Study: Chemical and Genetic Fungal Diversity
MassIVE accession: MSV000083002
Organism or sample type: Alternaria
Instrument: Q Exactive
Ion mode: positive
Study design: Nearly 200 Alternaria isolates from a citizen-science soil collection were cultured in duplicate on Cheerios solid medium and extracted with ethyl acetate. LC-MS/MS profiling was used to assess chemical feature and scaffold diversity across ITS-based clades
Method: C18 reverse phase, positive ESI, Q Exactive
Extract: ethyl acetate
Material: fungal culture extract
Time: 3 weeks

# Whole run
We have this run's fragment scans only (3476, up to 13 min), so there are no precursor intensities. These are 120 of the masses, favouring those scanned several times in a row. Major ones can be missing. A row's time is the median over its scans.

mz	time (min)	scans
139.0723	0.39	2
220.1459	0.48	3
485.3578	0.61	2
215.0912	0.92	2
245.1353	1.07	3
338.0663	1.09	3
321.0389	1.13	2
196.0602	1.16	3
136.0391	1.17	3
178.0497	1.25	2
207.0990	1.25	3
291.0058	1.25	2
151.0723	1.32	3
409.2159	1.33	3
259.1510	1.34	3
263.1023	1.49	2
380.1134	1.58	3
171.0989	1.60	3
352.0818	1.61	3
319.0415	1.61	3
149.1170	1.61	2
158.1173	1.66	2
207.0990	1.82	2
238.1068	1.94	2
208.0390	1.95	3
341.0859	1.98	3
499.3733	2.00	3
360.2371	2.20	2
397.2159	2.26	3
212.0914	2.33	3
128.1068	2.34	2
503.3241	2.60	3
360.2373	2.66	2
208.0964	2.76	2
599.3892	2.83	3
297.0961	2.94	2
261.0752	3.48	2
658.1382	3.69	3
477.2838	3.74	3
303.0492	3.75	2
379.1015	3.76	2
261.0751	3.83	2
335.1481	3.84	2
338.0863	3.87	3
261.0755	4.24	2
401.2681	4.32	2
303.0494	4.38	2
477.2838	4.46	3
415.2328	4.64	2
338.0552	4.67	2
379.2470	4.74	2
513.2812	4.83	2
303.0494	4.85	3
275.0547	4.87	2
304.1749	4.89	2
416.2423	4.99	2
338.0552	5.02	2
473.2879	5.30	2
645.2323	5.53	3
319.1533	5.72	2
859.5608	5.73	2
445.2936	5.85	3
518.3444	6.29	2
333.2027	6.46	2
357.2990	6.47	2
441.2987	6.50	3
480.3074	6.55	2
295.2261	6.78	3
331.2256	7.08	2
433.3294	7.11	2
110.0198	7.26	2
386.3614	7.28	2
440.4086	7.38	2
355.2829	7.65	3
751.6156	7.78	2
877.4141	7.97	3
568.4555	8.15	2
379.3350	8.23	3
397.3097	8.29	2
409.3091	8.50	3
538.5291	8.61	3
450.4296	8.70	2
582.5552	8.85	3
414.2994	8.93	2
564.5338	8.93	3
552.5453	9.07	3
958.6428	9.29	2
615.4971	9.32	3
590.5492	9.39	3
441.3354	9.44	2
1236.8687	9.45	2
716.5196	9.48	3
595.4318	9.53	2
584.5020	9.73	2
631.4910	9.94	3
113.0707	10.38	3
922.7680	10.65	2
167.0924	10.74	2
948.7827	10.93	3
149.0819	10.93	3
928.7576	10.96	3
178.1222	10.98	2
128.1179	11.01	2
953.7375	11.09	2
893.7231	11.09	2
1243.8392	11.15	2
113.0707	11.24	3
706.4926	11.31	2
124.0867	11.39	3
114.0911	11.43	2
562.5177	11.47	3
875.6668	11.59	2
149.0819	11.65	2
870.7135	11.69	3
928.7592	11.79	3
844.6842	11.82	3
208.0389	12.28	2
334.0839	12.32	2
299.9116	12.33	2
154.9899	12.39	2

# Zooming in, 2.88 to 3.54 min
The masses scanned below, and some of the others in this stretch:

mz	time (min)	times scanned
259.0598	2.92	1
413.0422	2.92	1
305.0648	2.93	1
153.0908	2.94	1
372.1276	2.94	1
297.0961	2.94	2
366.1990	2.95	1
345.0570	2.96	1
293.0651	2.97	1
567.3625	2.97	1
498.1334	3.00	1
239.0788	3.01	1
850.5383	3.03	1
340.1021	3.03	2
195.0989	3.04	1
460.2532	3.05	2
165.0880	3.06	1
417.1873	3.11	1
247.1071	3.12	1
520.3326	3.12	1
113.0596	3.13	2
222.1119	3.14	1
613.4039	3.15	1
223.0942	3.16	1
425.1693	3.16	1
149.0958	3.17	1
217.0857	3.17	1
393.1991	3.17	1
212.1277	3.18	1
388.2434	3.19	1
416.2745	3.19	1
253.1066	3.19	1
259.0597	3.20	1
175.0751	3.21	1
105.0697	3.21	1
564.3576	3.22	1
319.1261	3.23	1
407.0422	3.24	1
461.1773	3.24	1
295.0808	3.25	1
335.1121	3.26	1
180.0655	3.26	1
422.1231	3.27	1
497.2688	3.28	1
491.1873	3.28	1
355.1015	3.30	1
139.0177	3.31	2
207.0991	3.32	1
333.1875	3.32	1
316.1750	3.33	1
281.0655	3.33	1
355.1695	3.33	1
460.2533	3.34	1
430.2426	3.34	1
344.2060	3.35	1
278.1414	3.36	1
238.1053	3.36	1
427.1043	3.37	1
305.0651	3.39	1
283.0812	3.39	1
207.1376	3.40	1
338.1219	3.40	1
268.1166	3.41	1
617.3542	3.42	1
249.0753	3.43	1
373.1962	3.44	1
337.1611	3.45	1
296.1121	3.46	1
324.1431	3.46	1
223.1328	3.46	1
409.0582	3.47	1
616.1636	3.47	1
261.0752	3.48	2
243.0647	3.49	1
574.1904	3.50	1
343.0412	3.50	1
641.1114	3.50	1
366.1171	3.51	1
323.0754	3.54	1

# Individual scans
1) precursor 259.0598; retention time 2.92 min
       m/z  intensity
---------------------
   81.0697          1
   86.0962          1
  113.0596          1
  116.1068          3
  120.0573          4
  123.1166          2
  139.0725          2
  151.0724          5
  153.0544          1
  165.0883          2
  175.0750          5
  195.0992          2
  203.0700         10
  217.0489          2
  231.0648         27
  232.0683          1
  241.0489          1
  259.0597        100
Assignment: Precursor loses CO to 231.0648. Assigned product ions: 231.0648 C13H11O4+, 217.0489 C12H9O4+, 203.0700 C12H11O3+, 175.0750 C11H11O2+. Ion C14H11O5+, likely [M+H]+ of C14H10O5; structure open. Estimated probability 0.83.
Chance of each structure for C14H10O5 [M+H]+:
  CC1=CC(=C2C(=O)Oc3cc(C)c(O)cc32)OC1=O: 0.09
  Alternariol, Cc1cc(O)cc2oc(=O)c3c(O)cc(O)cc3c12: 0.04
  other: 0.87

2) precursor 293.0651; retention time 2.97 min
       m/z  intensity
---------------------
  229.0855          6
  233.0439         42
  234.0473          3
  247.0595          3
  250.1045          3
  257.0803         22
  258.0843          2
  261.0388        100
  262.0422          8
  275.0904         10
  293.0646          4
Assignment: Assigned ions: 261.0388 C13H9O6+, 233.0439 C12H9O5+. Ion C14H13O7+, likely [M+H]+ of C14H12O7; structure open. Estimated probability 0.91.

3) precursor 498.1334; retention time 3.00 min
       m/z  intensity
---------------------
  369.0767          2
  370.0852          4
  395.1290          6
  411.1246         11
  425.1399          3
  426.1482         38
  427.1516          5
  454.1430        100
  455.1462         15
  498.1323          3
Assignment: Precursor loses CO2 to 454.1430. No formula scored well. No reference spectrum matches.

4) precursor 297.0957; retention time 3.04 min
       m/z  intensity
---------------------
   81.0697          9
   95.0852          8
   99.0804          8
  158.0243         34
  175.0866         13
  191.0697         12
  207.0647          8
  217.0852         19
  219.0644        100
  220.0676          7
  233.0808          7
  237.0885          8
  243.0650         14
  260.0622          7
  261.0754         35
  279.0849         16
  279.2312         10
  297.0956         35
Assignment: Precursor loses H2O to 279.0849, 2 H2O to 261.0754, 3 H2O to 243.0650. Ion C14H17O7+, likely [M+H]+ of C14H16O7; structure open. A better scan would help confirm this. Estimated probability 0.80.
Chance of each structure for C14H16O7 [M+H]+:
  Cc1cc(O)cc2c1C(=O)CC(O)(CC(O)CC(=O)O)O2 (in silico): 0.07
  CC(=O)Oc1cc(O)c(C)cc1C(=O)CC(O)CC(=O)O: 0.07
  other: 0.86

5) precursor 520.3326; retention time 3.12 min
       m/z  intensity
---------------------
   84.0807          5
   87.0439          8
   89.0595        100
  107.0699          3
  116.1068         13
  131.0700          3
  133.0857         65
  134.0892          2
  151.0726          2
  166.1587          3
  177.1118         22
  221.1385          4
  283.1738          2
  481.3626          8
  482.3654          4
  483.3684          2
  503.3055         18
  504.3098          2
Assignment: Fragments: 133.0857 C6H13O3+, 89.0595 C4H9O2+. The ion is C22H50NO12+. Estimated probability 0.98. Likely class: Organooxygen compounds.

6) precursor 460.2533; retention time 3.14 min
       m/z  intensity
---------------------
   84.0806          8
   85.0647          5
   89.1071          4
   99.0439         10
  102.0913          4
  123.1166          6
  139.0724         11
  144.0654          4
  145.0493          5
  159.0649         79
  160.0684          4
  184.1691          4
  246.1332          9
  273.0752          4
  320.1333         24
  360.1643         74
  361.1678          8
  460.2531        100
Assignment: Assigned product ions: 360.1643 C16H26NO8+, 159.0649 C7H11O4+. Ion C22H38NO9+, likely [M+H]+ of C22H37NO9; structure open. Estimated probability 0.79.
Chance of each structure for C22H37NO9 [M+H]+:
  COC(=O)CCC(=O)OCCOC(=O)CCC(=O)OCCN1C(C)(C)CC(O)CC1(C)C (in silico): 0.18
  other: 0.82

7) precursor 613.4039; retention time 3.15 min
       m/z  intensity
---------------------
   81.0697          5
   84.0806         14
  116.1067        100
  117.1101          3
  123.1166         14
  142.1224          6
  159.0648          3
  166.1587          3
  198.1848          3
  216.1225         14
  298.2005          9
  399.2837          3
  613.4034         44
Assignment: Assigned ions: 123.1166 C9H15+, 116.1067 C6H14NO+. Tentative composition C32H57N2O9+. Estimated probability 0.78.

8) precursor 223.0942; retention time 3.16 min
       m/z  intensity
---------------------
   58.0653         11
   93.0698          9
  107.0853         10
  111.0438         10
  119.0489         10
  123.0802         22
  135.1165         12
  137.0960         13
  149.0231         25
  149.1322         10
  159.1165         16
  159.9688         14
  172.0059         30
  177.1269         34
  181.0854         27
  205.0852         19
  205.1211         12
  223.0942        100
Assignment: Tentative composition C10H16NaO4+. A better scan would help confirm this.

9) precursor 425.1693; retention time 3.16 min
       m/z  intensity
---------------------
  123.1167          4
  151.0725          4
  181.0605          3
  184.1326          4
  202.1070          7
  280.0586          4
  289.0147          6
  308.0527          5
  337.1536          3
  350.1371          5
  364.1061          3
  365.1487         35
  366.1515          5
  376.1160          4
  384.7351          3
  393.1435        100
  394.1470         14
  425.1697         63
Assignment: Precursor loses CH4O to 393.1435, C2H4O2 to 365.1487. Peaks explained: 393.1435 C22H21N2O5+, 365.1487 C21H21N2O4+. Ion C23H25N2O6+, likely [M+H]+ of C23H24N2O6; structure open. Estimated probability 0.84.

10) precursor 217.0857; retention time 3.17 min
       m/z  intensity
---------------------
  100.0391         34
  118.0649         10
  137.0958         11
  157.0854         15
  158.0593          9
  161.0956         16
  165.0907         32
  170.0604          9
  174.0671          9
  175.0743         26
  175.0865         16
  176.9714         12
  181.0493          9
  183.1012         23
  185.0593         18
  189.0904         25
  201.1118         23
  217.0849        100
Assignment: Precursor loses CO to 189.0904, CH4O to 185.0593, C2H2O to 175.0743. Fragment formulas: 189.0904 C12H13O2+, 185.0593 C12H9O2+, 175.0743 C11H11O2+, 161.0956 C11H13O+. Tentative composition C13H13O3+.

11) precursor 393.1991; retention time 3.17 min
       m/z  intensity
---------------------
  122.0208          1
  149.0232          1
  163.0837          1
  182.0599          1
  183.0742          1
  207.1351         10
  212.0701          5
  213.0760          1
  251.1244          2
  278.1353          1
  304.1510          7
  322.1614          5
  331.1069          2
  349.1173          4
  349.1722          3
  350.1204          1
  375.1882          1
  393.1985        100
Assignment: Precursor loses H2O to 375.1882. Assigned ions: 304.1510 C15H23NNaO4+, 207.1351 C11H20NaO2+. Tentative composition C18H30N2NaO6+. Estimated probability 0.82.

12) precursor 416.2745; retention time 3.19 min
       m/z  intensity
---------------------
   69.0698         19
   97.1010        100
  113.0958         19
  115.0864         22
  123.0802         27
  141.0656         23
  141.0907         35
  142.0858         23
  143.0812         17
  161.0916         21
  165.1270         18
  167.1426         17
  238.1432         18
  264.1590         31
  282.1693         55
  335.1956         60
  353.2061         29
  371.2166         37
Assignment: Precursor loses C2H7N to 371.2166. Ranked ion formulas (unconfirmed): C20H38N3O6+, score 0.54. If right, neutral C20H37N3O6, [M+H]+. Assuming C20H38N3O6+: fragments: 371.2166 C18H31N2O6+, 335.1956 C18H27N2O4+, 282.1693 C15H24NO4+, 97.1010 C7H13+. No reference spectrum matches.

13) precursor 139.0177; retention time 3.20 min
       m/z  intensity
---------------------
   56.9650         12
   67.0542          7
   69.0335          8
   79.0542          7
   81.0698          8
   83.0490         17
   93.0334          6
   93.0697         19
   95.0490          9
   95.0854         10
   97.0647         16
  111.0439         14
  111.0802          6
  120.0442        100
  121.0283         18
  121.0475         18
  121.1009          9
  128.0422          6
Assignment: No formula scored well. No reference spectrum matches.

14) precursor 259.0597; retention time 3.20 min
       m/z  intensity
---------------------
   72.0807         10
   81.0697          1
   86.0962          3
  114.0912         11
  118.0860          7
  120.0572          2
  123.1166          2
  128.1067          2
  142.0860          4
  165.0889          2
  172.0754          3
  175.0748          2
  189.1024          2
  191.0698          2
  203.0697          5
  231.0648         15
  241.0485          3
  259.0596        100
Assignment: Precursor loses H2O to 241.0485, CO to 231.0648. Small ions: 142.0860 C7H12NO2+, 118.0860 C5H12NO2+, 114.0912 C6H12NO+, 72.0807 C4H10N+. No formula scored well. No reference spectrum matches.

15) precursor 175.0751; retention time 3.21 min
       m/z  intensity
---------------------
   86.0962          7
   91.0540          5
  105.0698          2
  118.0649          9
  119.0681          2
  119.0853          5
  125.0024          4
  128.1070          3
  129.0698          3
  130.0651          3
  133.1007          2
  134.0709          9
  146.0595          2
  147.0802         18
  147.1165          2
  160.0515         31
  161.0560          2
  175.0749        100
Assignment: Precursor loses CO to 147.0802. Small ions: 134.0709 C7H8N3+, 119.0853 C9H11+, 118.0649 C8H8N+, 91.0540 C7H7+, 86.0962 C5H12N+. Often a marker: 91.0540 (benzyl or tropylium), 86.0962 (leucine or isoleucine immonium); isomers are possible. No formula scored well. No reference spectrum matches.

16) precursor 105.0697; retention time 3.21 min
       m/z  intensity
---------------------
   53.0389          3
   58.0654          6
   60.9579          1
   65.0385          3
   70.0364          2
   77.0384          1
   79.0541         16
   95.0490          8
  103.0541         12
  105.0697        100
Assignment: Fragments: 79.0541 C6H7+, 65.0385 C5H5+, 53.0389 C4H5+. The ion is C8H9+.

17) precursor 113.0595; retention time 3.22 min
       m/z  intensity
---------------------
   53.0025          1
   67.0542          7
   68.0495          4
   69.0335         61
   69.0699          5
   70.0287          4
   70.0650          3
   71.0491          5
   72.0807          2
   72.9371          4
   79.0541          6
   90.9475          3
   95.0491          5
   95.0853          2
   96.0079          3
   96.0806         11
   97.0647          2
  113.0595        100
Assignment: Precursor loses CH2O2 to 67.0542. Assigned ions: 71.0491 C4H7O+, 69.0335 C4H5O+, 67.0542 C5H7+. [M+H-H2O]+ of C6H10O3; best candidate, uncertain: (Hydroxyethyl)methacrylate, C=C(C)C(=O)OCCO. Estimated probability 0.66.
Chance of each structure for C6H10O3 [M+H-H2O]+:
  (Hydroxyethyl)methacrylate, C=C(C)C(=O)OCCO: 0.66
  other: 0.34

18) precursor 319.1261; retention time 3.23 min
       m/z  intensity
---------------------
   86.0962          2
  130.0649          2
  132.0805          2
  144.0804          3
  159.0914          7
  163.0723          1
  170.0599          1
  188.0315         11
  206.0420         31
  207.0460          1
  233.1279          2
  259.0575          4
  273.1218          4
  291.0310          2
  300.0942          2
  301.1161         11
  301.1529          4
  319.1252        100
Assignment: Precursor loses H2O to 301.1161, CH2O2 to 273.1218. Ion C14H20N2NaO5+, likely [M+Na]+ of C14H20N2O5; structure open. A better scan would help confirm this. Estimated probability 0.72.

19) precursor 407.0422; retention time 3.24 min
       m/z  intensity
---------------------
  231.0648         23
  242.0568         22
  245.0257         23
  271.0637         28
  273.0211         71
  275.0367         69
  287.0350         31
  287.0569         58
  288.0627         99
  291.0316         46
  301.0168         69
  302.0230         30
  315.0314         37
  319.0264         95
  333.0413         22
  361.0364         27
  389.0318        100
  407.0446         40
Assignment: Peaks explained: 389.0318 C18H13O8S+, 319.0264 C15H11O6S+, 273.0211 C14H9O4S+. Tentative composition C18H15O9S+. Estimated probability 0.77.

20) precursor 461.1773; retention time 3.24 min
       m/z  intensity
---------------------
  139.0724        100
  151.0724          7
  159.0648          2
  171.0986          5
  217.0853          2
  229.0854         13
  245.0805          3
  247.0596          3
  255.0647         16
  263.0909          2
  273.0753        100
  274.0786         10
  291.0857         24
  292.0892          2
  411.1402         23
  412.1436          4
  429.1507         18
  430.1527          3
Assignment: Precursor loses CH4O to 429.1507. No formula scored well. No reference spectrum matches.

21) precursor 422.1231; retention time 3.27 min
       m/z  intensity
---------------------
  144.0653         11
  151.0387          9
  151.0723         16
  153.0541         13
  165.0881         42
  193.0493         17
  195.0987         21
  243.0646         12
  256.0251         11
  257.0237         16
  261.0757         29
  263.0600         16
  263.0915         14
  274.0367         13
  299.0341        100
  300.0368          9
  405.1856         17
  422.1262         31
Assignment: Small ions: 153.0541 C8H9O3+, 144.0653 C6H10NO3+. No formula scored well. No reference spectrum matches.

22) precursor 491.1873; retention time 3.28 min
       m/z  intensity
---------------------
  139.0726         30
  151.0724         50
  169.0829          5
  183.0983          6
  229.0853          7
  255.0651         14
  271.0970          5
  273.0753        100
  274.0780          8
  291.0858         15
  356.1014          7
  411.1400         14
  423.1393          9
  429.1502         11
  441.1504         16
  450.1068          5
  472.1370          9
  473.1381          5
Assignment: Ion C23H32NaO10+, likely [M+Na]+ of C23H32O10; structure open. A better scan would help confirm this. Estimated probability 0.90.

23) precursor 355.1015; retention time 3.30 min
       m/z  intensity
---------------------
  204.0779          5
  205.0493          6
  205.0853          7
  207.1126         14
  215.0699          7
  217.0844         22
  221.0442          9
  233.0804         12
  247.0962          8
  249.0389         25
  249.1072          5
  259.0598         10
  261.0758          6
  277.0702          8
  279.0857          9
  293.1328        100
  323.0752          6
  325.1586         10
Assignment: Peaks explained: 259.0598 C14H11O5+, 249.0389 C12H9O6+, 233.0804 C13H13O4+. Ion C16H19O9+, likely [M+H]+ of C16H18O9; structure open. Much of the strong signal is not assigned to this ion.

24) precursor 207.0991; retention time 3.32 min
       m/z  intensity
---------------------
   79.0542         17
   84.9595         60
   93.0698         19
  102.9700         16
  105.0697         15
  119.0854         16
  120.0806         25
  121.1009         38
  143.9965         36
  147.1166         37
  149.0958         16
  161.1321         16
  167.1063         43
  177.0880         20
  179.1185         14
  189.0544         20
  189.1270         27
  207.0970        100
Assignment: Precursor loses CH2O to 177.0880. Small ions: 121.1009 C9H13+, 93.0698 C7H9+, 79.0542 C6H7+. No formula scored well. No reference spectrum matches.

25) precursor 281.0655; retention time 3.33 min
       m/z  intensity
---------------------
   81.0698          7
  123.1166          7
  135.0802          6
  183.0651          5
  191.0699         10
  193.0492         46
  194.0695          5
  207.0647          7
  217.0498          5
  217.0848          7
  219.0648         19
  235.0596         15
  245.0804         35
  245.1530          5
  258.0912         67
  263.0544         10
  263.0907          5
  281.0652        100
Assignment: Precursor loses H2O to 263.0544, CH2O2 to 235.0596, C2H2O3 to 207.0647. Tentative composition C13H13O7+. Another ion of the same compound would help confirm this.

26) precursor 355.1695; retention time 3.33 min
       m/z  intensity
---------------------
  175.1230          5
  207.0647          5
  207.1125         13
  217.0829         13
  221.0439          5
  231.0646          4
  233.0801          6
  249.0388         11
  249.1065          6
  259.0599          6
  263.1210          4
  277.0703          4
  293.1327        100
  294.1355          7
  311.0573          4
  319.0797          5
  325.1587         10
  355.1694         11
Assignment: Peaks explained: 325.1587 C11H22N6NaO4+, 293.1327 C10H18N6NaO3+, 249.1065 C8H14N6NaO2+. Tentative composition C12H24N6NaO5+. Estimated probability 0.67.
Chance of each structure for C12H24N6O5 [M+Na]+:
  COCN(COC)c1nc(NCO)nc(N(COC)COC)n1: 0.20
  COCNc1nc(N(CO)COC)nc(N(COC)COC)n1: 0.15
  other: 0.65

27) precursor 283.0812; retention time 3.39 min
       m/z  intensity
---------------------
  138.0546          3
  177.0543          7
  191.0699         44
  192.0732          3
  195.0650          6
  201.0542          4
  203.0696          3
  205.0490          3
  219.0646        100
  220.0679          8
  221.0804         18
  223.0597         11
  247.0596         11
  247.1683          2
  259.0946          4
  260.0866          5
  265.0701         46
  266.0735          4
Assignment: Peaks explained: 265.0701 C13H13O6+, 219.0646 C12H11O4+. Ion C13H15O7+, likely [M+H]+ of C13H14O7; structure open. Estimated probability 0.96.

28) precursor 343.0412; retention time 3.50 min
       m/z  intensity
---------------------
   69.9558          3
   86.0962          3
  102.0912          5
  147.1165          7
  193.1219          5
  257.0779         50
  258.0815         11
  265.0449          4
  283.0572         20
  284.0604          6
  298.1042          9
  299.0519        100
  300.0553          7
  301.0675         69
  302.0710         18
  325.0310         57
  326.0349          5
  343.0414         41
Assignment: Precursor loses H2O to 325.0310, CO2 to 299.0519. Assigned ions: 325.0310 C15H10NaO7+, 299.0519 C14H12NaO6+. Ion C15H12NaO8+, likely [M+Na]+ of C15H12O8; structure open. Estimated probability 0.81.

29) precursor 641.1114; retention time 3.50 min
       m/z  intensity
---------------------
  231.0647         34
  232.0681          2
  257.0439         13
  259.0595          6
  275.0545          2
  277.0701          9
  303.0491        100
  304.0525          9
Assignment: Fragment formulas: 303.0491 C15H11O7+, 277.0701 C14H13O6+, 257.0439 C14H9O5+, 231.0647 C13H11O4+. Tentative composition C30H25O16+. Estimated probability 0.85.

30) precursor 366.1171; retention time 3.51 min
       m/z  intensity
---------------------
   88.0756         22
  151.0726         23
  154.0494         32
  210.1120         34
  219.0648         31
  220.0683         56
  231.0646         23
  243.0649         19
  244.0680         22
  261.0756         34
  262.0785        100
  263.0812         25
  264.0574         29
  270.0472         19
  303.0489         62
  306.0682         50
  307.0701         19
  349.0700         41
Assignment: Tentative composition C17H20NO8+. A better scan would help confirm this. Much of the strong signal is not assigned to this ion.

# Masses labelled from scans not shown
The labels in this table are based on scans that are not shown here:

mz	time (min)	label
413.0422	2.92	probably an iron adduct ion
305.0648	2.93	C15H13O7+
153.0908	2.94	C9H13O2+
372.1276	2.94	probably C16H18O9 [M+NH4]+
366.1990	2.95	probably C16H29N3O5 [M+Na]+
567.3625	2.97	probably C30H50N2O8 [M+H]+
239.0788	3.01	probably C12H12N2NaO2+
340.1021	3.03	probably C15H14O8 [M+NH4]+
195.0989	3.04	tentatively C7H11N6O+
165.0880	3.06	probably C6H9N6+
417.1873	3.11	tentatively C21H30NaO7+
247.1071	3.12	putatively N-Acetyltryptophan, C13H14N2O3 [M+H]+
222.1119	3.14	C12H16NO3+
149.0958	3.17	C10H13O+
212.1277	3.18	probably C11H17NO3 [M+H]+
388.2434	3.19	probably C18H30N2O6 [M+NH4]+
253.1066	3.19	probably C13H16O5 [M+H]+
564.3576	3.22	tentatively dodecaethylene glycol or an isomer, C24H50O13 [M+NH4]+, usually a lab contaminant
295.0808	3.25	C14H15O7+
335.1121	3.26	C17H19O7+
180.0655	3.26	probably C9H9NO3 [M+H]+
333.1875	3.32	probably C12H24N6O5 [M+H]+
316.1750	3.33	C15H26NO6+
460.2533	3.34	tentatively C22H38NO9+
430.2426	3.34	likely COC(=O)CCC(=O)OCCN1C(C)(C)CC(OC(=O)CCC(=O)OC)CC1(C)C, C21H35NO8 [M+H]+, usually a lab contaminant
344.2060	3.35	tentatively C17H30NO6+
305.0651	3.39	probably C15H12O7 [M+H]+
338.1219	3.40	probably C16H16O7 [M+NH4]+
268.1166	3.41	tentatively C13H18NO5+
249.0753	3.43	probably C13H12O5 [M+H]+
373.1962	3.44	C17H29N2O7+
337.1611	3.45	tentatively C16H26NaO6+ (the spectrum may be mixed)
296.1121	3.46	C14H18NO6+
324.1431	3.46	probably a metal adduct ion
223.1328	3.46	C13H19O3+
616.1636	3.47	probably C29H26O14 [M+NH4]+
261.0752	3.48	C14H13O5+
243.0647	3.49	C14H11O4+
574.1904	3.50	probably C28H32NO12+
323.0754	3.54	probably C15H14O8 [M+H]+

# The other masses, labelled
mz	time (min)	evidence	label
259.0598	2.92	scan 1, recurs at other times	probably C14H10O5 [M+H]+ (perhaps background, or a peak's tail)
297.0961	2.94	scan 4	probably C14H16O7 [M+H]+
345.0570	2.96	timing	probably [M+Na]+ of the molecule that gives 340.1021 (C15H14O8)
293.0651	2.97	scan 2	probably C14H12O7 [M+H]+
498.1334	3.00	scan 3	unassigned
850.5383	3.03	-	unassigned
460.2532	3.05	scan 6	probably C22H37NO9 [M+H]+
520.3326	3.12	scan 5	C22H50NO12+
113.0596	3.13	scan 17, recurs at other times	tentatively (Hydroxyethyl)methacrylate, C6H10O3 [M+H-H2O]+, usually a lab contaminant (perhaps background, or a peak's tail)
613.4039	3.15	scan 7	tentatively C32H57N2O9+
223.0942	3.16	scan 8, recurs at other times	tentatively C10H16NaO4+ (perhaps background, or a peak's tail)
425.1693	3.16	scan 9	probably C23H24N2O6 [M+H]+
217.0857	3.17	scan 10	tentatively C13H13O3+
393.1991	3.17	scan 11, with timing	probably [M+Na]+ of the molecule that gives 388.2434 (C18H30N2O6)
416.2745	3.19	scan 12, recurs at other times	unassigned (perhaps background, or a peak's tail)
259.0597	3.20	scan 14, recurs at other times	unassigned (perhaps background, or a peak's tail)
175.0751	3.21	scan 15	unassigned
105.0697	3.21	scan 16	probably C8H9+
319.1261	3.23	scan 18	probably C14H20N2O5 [M+Na]+
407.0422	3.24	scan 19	tentatively C18H15O9S+
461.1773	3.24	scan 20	unassigned
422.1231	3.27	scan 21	unassigned
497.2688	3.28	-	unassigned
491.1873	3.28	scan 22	probably C23H32O10 [M+Na]+
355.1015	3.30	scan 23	probably C16H18O9 [M+H]+ (the spectrum may be mixed)
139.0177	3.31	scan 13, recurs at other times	unassigned (perhaps background, or a peak's tail)
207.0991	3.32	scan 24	unassigned
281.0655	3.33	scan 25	tentatively C13H13O7+
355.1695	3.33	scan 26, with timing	probably [M+Na]+ of the molecule that gives 333.1875 (C12H24N6O5)
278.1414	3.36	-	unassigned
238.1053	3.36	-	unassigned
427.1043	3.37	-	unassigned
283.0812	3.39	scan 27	probably C13H14O7 [M+H]+
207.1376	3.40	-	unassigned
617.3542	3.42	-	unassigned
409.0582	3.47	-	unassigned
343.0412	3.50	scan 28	probably C15H12O8 [M+Na]+
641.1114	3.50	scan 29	tentatively C30H25O16+
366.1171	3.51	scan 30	tentatively C17H20NO8+ (the spectrum may be mixed)

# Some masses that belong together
- At 3.03 min, 2 masses probably come from one molecule, C15H14O8: 340.1021 [M+NH4]+ and 345.0570 [M+Na]+.
- At 3.19 min, 2 masses probably come from one molecule, C18H30N2O6: 388.2434 [M+NH4]+ and 393.1991 [M+Na]+.
- At 3.32 min, 2 masses probably come from one molecule, C12H24N6O5: 333.1875 [M+H]+ and 355.1695 [M+Na]+.